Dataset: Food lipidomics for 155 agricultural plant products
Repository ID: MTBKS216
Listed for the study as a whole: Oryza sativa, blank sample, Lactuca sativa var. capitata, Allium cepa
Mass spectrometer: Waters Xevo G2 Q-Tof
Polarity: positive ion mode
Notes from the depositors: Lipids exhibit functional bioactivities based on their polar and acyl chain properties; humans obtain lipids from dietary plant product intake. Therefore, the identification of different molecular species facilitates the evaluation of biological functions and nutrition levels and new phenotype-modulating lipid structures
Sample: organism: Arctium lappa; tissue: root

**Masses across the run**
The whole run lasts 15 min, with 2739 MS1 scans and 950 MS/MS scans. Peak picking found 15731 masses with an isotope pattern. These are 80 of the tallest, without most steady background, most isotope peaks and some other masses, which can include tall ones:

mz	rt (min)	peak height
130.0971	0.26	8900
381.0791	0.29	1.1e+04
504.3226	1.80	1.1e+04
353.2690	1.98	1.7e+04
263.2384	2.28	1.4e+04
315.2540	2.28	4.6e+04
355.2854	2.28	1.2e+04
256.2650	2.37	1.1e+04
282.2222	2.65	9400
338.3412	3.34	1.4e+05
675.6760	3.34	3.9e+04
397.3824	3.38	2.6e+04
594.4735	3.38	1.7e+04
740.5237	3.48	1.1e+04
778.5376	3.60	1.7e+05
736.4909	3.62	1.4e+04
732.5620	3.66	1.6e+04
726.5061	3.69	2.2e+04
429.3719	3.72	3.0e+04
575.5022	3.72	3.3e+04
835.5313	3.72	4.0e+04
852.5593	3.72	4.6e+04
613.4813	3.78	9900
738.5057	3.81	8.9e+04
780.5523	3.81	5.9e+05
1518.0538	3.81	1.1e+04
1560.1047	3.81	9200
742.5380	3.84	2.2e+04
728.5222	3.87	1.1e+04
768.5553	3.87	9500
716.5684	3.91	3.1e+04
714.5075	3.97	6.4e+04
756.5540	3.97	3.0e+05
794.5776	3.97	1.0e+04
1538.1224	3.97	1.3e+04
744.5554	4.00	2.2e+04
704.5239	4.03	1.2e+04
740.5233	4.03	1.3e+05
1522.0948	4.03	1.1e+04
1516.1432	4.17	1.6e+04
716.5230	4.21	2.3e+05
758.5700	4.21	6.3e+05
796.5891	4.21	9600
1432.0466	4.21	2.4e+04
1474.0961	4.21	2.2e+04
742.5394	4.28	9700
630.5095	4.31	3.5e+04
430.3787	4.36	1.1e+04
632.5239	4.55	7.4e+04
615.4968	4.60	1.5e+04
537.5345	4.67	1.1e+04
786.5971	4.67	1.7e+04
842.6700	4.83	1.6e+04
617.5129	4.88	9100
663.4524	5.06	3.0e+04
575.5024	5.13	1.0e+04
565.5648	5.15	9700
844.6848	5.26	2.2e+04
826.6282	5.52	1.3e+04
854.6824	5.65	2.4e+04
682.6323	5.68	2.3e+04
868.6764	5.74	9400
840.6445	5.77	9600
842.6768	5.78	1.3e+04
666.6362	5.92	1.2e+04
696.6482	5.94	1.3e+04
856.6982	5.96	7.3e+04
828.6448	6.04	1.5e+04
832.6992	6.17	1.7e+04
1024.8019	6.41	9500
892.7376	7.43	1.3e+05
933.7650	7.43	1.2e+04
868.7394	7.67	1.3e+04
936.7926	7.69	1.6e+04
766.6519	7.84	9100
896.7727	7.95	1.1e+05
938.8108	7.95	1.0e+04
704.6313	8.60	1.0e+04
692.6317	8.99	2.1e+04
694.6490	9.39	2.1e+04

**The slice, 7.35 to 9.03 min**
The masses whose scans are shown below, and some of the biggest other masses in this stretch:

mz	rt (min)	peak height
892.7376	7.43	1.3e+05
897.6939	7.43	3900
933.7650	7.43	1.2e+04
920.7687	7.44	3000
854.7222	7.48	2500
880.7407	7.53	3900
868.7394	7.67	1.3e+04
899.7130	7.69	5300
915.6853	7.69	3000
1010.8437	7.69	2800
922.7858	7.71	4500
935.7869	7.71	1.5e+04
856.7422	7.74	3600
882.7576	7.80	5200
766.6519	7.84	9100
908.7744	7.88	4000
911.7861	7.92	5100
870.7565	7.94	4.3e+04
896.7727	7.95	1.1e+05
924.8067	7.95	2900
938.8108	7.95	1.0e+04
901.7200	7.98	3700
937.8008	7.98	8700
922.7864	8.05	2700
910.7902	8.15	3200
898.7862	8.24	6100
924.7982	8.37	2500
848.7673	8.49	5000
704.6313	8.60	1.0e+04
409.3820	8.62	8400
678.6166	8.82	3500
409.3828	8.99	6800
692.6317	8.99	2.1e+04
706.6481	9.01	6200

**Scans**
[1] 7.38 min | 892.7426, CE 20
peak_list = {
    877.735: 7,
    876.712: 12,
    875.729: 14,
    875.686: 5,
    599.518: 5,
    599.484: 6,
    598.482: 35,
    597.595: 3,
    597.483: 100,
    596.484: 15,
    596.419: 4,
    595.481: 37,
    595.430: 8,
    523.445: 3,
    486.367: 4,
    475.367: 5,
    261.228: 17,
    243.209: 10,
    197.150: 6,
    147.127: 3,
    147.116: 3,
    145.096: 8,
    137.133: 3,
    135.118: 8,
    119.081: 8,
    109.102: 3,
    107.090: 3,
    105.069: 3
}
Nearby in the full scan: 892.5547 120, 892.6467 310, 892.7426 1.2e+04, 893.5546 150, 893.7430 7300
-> The ion is C57H98NO6+. (p = 0.97). Likely class: Glycerolipids. This scan alone may not settle the call.
Peaks:
876.712 C56H94NO6+ (CH4 lost)
598.482 C38H64NO4+
597.483 C39H65O4+
595.430 C38H59O5+
243.209 C18H27+
135.118 C10H15+

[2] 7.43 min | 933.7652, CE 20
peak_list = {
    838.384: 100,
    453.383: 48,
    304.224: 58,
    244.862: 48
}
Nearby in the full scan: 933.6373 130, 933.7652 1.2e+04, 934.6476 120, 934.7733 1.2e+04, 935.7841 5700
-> The ion is C59H101N2O6+. Another ion of the same compound would help confirm this.

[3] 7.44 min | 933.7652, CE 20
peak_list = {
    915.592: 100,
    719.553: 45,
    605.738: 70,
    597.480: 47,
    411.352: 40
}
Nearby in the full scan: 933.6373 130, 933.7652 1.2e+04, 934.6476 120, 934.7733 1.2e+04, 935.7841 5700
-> Ion formula probably C59H101N2O6+. Another ion of the same compound would help confirm this.

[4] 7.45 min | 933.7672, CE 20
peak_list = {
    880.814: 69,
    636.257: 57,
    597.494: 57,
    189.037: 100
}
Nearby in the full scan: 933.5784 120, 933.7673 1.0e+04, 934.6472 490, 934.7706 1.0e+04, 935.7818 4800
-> Ion formula probably C59H101N2O6+. Another ion of the same compound would help confirm this. Much of the strong signal is not assigned to this ion.

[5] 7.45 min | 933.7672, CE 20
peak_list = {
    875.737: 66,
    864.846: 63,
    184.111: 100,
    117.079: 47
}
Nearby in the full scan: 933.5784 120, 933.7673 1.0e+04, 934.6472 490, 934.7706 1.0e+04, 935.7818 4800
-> Ion formula probably C59H101N2O6+. Another ion of the same compound would help confirm this. (p = 0.86).
Peaks:
184.111 C13H14N+

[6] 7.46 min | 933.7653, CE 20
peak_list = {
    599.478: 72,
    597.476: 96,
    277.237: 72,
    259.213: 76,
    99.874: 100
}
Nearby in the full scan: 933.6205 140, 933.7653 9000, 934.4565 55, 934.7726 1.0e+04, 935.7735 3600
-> Ion formula probably C59H101N2O6+. Another ion of the same compound would help confirm this. (p = 0.88).
Peaks:
277.237 C15H33O4+

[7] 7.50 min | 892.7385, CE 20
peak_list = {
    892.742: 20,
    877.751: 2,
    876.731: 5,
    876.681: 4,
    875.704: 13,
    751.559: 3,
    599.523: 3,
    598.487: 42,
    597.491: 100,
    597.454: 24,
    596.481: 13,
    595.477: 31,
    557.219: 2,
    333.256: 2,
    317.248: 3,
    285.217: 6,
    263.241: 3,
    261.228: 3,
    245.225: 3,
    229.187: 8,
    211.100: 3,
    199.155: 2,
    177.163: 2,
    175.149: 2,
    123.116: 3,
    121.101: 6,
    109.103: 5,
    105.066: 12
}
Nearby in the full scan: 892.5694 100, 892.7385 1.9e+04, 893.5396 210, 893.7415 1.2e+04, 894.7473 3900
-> The ion is C57H98NO6+. (p = 0.97). Likely class: Glycerolipids. This scan alone may not settle the call.
Peaks:
892.742 C57H98NO6+ precursor
875.704 C57H95O6+ (NH3 lost)
598.487 C38H64NO4+
597.491 C39H65O4+
597.454 C38H61O5+
595.477 C39H63O4+
121.101 C9H13+

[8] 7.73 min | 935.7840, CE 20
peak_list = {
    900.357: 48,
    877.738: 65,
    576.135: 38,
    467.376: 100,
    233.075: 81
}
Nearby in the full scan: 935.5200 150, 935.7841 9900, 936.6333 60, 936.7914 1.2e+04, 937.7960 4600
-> Ion formula probably C59H103N2O6+. Another ion of the same compound would help confirm this. (p = 0.73).
Peaks:
233.075 C8H13N2O6+

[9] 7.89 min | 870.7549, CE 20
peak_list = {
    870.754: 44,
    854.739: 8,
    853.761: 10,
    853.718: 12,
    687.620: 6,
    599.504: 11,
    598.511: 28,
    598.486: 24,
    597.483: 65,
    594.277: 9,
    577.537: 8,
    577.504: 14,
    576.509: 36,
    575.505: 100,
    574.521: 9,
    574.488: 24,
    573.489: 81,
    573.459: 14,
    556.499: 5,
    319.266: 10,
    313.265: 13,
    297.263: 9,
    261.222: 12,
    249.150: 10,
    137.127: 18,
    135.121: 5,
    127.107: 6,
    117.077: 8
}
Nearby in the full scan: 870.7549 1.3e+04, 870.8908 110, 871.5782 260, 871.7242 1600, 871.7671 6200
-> The ion is C55H100NO6+. (p = 0.92). Likely class: Glycerolipids. This scan alone may not settle the call.
Peaks:
870.754 C55H100NO6+ precursor
599.504 C39H67O4+
598.511 C35H68NO6+
597.483 C39H65O4+
577.537 C41H69O+
575.505 C37H67O4+
574.521 C37H68NO3+
574.488 C36H64NO4+
573.489 C37H65O4+
556.499 C33H66NO5+
319.266 C21H35O2+
261.222 C18H29O+
249.150 C15H21O3+

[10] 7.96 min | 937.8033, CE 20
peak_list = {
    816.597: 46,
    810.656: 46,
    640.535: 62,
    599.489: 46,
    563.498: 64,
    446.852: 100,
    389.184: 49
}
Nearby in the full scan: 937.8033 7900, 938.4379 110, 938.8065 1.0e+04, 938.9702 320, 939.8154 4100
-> Ion formula probably C59H105N2O6+. Another ion of the same compound would help confirm this. (p = 0.79).
Peaks:
810.656 C51H88NO6+
640.535 C41H70NO4+

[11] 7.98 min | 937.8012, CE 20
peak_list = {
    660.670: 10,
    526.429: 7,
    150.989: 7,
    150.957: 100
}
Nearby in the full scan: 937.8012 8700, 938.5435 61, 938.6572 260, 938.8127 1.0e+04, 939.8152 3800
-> The ion is C59H105N2O6+. Another ion of the same compound would help confirm this. Much of the strong signal is not assigned to this ion.

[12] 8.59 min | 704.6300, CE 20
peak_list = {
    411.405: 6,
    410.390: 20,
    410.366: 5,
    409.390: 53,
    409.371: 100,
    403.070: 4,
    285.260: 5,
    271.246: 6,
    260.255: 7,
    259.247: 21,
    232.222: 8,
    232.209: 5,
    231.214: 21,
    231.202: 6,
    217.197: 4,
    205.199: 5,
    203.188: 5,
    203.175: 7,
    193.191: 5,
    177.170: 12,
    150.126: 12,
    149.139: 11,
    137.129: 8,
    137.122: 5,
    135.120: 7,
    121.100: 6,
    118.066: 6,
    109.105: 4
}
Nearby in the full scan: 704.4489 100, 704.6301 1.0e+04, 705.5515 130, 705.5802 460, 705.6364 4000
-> Ion formula probably C48H82NO2+. This scan alone may not settle the call. (p = 0.88).
Peaks:
285.260 C21H33+
217.197 C16H25+
150.126 C10H16N+
121.100 C9H13+

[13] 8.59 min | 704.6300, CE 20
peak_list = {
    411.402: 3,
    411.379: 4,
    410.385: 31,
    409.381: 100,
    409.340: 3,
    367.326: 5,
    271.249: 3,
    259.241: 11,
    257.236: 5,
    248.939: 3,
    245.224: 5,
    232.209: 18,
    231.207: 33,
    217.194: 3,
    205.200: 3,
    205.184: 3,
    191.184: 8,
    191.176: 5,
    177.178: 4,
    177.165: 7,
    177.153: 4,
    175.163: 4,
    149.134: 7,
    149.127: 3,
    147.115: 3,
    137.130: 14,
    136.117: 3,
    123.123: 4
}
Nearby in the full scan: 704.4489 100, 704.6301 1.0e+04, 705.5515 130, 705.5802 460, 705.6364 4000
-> Likely formula C48H78O2 ([M+NH4]+, ion C48H82NO2+). This scan alone may not settle the call. (p = 0.74).
Peaks:
409.381 C30H49+
259.241 C19H31+
177.165 C13H21+
149.134 C11H17+

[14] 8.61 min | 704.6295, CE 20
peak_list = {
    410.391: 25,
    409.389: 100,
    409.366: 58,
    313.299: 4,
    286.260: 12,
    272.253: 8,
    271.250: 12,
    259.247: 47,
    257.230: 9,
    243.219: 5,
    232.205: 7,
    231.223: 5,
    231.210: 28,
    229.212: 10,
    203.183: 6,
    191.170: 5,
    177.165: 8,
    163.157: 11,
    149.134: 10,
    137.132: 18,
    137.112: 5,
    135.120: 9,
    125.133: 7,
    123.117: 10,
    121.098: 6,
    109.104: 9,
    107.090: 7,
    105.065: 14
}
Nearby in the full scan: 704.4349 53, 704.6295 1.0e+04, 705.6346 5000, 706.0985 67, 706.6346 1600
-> Ion formula probably C48H82NO2+. This scan alone may not settle the call.

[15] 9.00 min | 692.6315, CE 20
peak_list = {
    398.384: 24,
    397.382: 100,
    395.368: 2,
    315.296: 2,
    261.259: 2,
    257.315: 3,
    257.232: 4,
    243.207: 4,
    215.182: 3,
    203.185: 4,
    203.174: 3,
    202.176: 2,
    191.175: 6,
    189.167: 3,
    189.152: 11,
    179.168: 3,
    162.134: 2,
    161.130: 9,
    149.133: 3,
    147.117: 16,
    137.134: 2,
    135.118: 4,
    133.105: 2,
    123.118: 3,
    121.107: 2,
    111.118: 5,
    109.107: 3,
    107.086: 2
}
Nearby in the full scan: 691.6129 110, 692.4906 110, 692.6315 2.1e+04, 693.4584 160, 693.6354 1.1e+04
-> Likely formula C47H78O2 ([M+NH4]+, ion C47H82NO2+). (p = 0.91). Likely class: Steroids and steroid derivatives. This scan alone may not settle the call.
Possible structures for C47H78O2 [M+NH4]+ (probability):
CCCCCC=CCC=CCC=CCCCCC(=O)OC1CCC2(C)C(=CCC3C2CCC2(C)C(C(C)CCC(CC)C(C)C)CCC32)C1, p=0.25
other, p=0.75
Peaks:
397.382 C29H49+
147.117 C11H15+
111.118 C8H15+

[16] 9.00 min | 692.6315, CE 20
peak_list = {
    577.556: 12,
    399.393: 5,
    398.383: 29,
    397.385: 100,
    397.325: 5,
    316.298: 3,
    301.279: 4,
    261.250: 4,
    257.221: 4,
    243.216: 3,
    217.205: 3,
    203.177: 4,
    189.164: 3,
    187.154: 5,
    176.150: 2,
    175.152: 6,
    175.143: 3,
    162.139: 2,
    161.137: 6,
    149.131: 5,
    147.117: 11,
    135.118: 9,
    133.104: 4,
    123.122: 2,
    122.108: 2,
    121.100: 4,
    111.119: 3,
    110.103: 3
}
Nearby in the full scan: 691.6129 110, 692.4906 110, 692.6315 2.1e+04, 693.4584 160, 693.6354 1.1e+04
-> Likely formula C47H78O2 ([M+NH4]+, ion C47H82NO2+). (p = 0.91). Likely class: Steroids and steroid derivatives. This scan alone may not settle the call.
Possible structures for C47H78O2 [M+NH4]+ (probability):
CCCCCC=CCC=CCC=CCCCCC(=O)OC1CCC2(C)C(=CCC3C2CCC2(C)C(C(C)CCC(CC)C(C)C)CCC32)C1, p=0.25
other, p=0.75
Peaks:
397.385 C29H49+
147.117 C11H15+
135.118 C10H15+
121.100 C9H13+

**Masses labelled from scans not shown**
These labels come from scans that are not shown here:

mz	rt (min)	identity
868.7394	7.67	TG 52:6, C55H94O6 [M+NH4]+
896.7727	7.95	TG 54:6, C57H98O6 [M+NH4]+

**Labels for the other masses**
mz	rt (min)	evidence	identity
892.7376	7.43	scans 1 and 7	probably C57H98NO6+
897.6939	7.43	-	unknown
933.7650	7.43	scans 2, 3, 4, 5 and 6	probably C59H101N2O6+
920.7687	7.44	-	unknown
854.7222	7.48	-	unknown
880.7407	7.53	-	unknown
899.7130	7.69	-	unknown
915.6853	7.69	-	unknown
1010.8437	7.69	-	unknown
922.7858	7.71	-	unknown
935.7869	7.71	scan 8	tentatively C59H103N2O6+
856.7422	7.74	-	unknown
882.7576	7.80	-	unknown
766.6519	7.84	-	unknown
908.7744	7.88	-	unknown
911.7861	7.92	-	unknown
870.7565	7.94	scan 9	probably C55H100NO6+
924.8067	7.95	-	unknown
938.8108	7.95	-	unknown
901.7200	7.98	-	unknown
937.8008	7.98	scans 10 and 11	tentatively C59H105N2O6+
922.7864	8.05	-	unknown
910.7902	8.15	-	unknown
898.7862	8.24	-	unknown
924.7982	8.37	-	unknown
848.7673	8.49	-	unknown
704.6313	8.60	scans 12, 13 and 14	probably C48H78O2 [M+NH4]+
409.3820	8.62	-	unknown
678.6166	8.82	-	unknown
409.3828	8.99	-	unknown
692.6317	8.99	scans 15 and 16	probably C47H78O2 [M+NH4]+
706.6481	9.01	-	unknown